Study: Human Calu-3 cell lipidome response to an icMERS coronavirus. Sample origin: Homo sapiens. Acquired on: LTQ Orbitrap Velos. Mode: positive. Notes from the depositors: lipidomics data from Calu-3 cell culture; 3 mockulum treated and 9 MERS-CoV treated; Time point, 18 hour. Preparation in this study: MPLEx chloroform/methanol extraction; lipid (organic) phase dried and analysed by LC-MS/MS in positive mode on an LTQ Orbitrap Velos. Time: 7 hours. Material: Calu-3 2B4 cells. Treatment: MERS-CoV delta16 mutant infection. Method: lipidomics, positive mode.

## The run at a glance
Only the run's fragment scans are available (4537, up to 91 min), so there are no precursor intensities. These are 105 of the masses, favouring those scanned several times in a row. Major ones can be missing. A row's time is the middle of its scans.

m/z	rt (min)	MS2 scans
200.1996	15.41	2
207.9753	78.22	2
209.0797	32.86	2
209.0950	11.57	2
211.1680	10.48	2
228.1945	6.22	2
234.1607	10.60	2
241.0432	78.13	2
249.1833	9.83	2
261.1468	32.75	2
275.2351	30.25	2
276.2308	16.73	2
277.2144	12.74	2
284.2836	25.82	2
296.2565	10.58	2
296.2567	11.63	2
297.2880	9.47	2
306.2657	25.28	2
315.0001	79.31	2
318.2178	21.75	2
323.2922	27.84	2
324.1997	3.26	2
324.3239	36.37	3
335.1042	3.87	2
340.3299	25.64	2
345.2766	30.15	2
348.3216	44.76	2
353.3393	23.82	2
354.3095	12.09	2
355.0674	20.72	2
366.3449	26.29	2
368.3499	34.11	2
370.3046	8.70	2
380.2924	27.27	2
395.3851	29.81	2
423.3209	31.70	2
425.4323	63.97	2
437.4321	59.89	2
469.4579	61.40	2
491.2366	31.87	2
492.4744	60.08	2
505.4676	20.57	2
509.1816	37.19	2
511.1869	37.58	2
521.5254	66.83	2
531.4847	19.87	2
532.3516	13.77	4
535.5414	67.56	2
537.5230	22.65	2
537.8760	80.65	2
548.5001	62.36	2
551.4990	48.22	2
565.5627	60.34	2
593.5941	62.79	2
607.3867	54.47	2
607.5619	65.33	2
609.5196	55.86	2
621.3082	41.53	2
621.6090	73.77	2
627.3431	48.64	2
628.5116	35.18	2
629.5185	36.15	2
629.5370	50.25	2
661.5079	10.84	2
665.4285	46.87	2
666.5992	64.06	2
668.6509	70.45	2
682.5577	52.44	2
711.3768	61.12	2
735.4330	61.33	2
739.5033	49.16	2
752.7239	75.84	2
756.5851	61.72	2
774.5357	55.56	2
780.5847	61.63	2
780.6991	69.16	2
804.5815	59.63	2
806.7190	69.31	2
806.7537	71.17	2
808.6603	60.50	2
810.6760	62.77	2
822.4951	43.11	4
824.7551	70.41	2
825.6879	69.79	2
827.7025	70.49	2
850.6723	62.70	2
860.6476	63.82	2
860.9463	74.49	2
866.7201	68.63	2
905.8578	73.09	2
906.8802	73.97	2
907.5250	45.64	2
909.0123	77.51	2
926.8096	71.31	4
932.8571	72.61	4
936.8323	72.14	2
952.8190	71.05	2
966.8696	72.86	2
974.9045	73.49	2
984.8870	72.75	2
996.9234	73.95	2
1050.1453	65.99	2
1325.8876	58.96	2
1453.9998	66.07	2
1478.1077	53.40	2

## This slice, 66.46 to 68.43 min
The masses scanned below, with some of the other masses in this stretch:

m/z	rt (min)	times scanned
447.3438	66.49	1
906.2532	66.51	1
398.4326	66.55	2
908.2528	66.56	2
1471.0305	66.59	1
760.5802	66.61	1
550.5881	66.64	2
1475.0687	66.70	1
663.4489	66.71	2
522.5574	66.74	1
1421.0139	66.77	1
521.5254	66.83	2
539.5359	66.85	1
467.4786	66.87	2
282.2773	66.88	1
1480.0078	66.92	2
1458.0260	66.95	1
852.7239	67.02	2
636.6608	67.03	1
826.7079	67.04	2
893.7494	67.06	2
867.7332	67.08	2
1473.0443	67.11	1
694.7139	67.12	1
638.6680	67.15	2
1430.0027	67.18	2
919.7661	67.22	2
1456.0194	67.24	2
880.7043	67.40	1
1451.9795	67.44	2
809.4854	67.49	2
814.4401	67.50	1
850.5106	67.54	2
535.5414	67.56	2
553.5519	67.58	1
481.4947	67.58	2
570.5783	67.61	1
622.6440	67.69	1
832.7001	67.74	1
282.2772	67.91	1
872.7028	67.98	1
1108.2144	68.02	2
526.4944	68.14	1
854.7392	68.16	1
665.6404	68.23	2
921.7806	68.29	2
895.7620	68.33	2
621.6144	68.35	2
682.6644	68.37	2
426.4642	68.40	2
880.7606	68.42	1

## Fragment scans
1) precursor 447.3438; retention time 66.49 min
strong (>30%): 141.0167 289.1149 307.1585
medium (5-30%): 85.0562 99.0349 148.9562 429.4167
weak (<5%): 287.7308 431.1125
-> Best ion formula, uncertain: C28H47O4+. This scan alone may not settle the call. Some main peaks are unassigned, so the spectrum may be mixed.

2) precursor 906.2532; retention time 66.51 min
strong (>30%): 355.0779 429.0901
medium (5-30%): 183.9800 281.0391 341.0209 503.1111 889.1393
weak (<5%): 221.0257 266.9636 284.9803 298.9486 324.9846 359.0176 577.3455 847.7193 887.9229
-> Reads as siloxane background ion.

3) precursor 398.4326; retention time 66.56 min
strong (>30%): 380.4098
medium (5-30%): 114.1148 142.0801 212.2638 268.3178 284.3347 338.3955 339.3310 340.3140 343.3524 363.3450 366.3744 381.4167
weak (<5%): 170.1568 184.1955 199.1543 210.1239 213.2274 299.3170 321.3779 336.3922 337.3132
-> The ion is C26H56NO+. This scan alone may not settle the call. Some main peaks are unassigned, so the spectrum may be mixed.

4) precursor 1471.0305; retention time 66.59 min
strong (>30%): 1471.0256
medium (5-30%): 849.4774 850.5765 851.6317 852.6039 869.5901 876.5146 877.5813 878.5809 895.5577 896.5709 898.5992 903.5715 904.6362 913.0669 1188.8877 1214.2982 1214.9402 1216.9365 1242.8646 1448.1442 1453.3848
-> Best ion formula, uncertain: C81H150NO17P2+. This scan alone may not settle the call. Some main peaks are unassigned, so the spectrum may be mixed.

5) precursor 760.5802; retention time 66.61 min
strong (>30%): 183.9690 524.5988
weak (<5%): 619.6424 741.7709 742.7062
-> Best ion formula, uncertain: C42H83NO8P+. This scan alone may not settle the call. Some main peaks are unassigned, so the spectrum may be mixed.

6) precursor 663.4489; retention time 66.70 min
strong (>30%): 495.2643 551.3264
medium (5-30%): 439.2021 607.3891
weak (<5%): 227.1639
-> [M+H]+, C42H63O4P, CC(C)(C)c1ccc(OP(=O)(Oc2ccc(C(C)(C)C)cc2C(C)(C)C)Oc2ccc(C(C)(C)C)cc2C(C)(C)C)c(C(C)(C)C)c1, Tris(2,4-di-tert-butylphenyl)phosphate [level 2]. (Organic phosphoric acids and derivatives).
Annotated peaks: 439.2021: C26H32O4P+; 495.2643: C30H40O4P+; 551.3264: C34H48O4P+; 607.3891: C38H56O4P+

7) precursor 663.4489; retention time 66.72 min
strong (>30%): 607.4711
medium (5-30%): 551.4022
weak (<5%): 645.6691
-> The ion is C42H64O4P+. This scan alone may not settle the call.

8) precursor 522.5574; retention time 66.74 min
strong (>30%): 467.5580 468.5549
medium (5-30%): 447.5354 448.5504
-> Reads as inorganic or metal-containing ion.

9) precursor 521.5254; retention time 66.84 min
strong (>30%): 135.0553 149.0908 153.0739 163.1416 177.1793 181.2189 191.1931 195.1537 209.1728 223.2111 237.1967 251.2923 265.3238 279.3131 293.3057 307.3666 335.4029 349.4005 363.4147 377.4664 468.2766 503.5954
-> Reads as inorganic or metal-containing ion. This scan alone may not settle the call.

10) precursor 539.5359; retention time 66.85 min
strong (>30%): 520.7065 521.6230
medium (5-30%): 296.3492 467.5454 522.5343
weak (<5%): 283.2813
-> Reads as inorganic or metal-containing ion.

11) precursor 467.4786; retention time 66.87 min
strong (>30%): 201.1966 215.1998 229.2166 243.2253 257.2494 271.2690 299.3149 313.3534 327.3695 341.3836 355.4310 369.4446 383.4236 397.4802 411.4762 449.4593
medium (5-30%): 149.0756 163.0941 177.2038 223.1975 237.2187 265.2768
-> Best ion formula, uncertain: C31H63O2+. This scan alone may not settle the call. Some main peaks are unassigned, so the spectrum may be mixed.

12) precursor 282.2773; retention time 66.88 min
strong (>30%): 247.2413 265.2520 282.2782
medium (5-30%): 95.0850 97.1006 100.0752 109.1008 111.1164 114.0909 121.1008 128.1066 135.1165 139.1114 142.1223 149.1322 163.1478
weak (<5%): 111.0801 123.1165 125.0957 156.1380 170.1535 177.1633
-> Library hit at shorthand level: FA 18:1 amide | C18H35NO | [M+H]+. Belongs to fatty acid amide.
Annotated peaks: 95.0850: C7H11+; 97.1006: C7H13+; 100.0752: C5H10NO+; 109.1008: C8H13+; 111.0801: C7H11O+; 111.1164: C8H15+; 114.0909: C6H12NO+; 121.1008: C9H13+; 123.1165: C9H15+; 125.0957: C8H13O+; 128.1066: C7H14NO+; 135.1165: C10H15+; 139.1114: C9H15O+; 142.1223: C8H16NO+; 149.1322: C11H17+; 156.1380: C9H18NO+; 170.1535: C10H20NO+; 247.2413: C18H31+; 265.2520: C18H33O+; 282.2782: precursor

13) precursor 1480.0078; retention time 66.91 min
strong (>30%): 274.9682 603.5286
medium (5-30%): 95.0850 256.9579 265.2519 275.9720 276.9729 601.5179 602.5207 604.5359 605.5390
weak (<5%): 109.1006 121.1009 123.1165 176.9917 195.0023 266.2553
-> Best ion formula, uncertain: C81H148NaO17P2+. The selected precursor is its M+2 isotope peak.

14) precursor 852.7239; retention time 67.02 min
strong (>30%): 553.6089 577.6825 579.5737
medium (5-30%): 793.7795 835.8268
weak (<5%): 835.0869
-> Best ion formula, uncertain: C51H98NO8+. This scan alone may not settle the call.

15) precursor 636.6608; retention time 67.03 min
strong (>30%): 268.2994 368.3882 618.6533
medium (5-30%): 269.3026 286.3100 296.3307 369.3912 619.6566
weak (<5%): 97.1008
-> [M+H]+ of C42H85NO2; a weak lead is N-[(2S,3R)-3-hydroxyoctadecan-2-yl]tetracosanamide, CCCCCCCCCCCCCCCCCCCCCCCC(=O)NC(C)C(O)CCCCCCCCCCCCCCC or something close to it.
Annotated peaks: 268.2994: C18H38N+; 286.3100: C18H40NO+; 296.3307: C20H42N+; 368.3882: C24H50NO+; 618.6533: C42H84NO+

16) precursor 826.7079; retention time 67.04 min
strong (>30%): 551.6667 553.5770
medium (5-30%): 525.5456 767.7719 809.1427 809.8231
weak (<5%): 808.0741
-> The ion is C49H96NO8+. This scan alone may not settle the call.

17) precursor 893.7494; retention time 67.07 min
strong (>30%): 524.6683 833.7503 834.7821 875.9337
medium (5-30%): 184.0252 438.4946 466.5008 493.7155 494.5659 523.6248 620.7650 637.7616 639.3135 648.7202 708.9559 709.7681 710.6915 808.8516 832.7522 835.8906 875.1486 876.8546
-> Best ion formula, uncertain: C53H101N2O8+. Another ion of the same compound would help confirm this.

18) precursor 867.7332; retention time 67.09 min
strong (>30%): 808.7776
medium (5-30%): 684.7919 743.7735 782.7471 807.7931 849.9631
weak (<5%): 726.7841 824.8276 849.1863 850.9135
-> The ion is C51H99N2O8+. Another ion of the same compound would help confirm this. Some main peaks are unassigned, so the spectrum may be mixed.

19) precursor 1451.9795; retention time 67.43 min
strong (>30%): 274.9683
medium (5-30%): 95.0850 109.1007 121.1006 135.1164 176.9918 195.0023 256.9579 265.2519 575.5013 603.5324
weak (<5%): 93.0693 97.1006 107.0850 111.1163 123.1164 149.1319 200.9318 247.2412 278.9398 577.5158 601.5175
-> Likely formula C79H146O17P2 ([M+Na]+, ion C79H146NaO17P2+). Likely class: Glycerophospholipids.
Annotated peaks: 95.0850: C7H11+; 97.1006: C7H13+; 109.1007: C8H13+; 121.1006: C9H13+; 135.1164: C10H15+; 176.9918: C3H7NaO5P+; 195.0023: C3H9NaO6P+; 256.9579: C3H8NaO8P2+; 265.2519: C18H33O+; 274.9683: C3H10NaO9P2+

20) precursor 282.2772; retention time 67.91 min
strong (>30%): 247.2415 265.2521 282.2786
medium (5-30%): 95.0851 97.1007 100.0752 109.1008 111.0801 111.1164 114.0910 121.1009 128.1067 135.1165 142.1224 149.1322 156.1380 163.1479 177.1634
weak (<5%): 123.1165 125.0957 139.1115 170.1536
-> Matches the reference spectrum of FA 18:1 amide: C18H35NO, ion [M+H]+. Double-bond position and branching are not determined. Compound class: fatty acid amide.
Annotated peaks: 95.0851: C7H11+; 97.1007: C7H13+; 100.0752: C5H10NO+; 109.1008: C8H13+; 111.0801: C7H11O+; 111.1164: C8H15+; 114.0910: C6H12NO+; 121.1009: C9H13+; 123.1165: C9H15+; 125.0957: C8H13O+; 128.1067: C7H14NO+; 135.1165: C10H15+; 139.1115: C9H15O+; 142.1224: C8H16NO+; 149.1322: C11H17+; 156.1380: C9H18NO+; 170.1536: C10H20NO+; 247.2415: C18H31+; 265.2521: C18H33O+; 282.2786: precursor

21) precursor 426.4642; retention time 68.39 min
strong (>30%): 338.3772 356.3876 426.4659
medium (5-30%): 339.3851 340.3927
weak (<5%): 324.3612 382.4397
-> The ion is C28H60NO+. Likely class: Organonitrogen compounds.
Annotated peaks: 338.3772: C23H48N+; 340.3927: C23H50N+; 356.3876: C23H50NO+; 426.4659: precursor

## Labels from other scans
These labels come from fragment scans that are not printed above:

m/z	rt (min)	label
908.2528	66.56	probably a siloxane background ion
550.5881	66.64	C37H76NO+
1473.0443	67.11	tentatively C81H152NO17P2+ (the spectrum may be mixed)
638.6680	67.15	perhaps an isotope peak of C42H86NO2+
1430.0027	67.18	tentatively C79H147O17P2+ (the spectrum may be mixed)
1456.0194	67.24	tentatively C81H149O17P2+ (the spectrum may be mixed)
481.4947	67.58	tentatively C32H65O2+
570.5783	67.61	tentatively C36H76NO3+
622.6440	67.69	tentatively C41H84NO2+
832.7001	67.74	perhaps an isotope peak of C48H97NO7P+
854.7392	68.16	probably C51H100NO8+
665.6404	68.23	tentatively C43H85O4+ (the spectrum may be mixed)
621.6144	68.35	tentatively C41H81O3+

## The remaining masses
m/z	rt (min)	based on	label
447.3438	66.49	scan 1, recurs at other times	tentatively C28H47O4+ (the spectrum may be mixed) (perhaps background, or a peak's tail)
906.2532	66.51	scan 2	probably a siloxane background ion
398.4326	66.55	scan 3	probably C26H56NO+ (the spectrum may be mixed)
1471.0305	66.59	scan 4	tentatively C81H150NO17P2+ (the spectrum may be mixed)
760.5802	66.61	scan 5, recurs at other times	tentatively C42H83NO8P+ (the spectrum may be mixed) (perhaps background, or a peak's tail)
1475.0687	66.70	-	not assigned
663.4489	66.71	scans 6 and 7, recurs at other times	putatively Tris(2,4-di-tert-butylphenyl)phosphate, C42H63O4P [M+H]+, usually a lab contaminant (perhaps background, or a peak's tail)
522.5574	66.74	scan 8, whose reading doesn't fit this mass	not assigned
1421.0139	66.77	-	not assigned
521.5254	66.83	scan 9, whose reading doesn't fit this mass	not assigned
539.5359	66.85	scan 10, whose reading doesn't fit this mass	not assigned
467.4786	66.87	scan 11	tentatively C31H63O2+ (the spectrum may be mixed)
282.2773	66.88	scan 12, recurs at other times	putatively FA 18:1 amide, C18H35NO [M+H]+, usually a lab contaminant (perhaps background, or a peak's tail)
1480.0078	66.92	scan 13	perhaps an isotope peak of C81H148NaO17P2+
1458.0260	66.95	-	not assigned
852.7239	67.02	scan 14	tentatively C51H98NO8+
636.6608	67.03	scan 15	tentatively N-[(2S,3R)-3-hydroxyoctadecan-2-yl]tetracosanamide or an isomer, C42H85NO2 [M+H]+
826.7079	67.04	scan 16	probably C49H96NO8+
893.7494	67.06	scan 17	tentatively C53H101N2O8+
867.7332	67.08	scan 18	probably C51H99N2O8+ (the spectrum may be mixed)
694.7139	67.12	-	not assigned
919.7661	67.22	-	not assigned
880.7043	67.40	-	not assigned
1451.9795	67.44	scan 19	probably C79H146O17P2 [M+Na]+
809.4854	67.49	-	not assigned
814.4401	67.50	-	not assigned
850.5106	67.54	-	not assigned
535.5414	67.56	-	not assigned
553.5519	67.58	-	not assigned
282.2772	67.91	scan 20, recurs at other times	putatively FA 18:1 amide, C18H35NO [M+H]+, usually a lab contaminant (perhaps background, or a peak's tail)
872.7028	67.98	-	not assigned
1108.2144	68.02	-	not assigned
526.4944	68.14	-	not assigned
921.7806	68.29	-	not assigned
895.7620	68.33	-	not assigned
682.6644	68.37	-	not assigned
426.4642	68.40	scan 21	C28H60NO+
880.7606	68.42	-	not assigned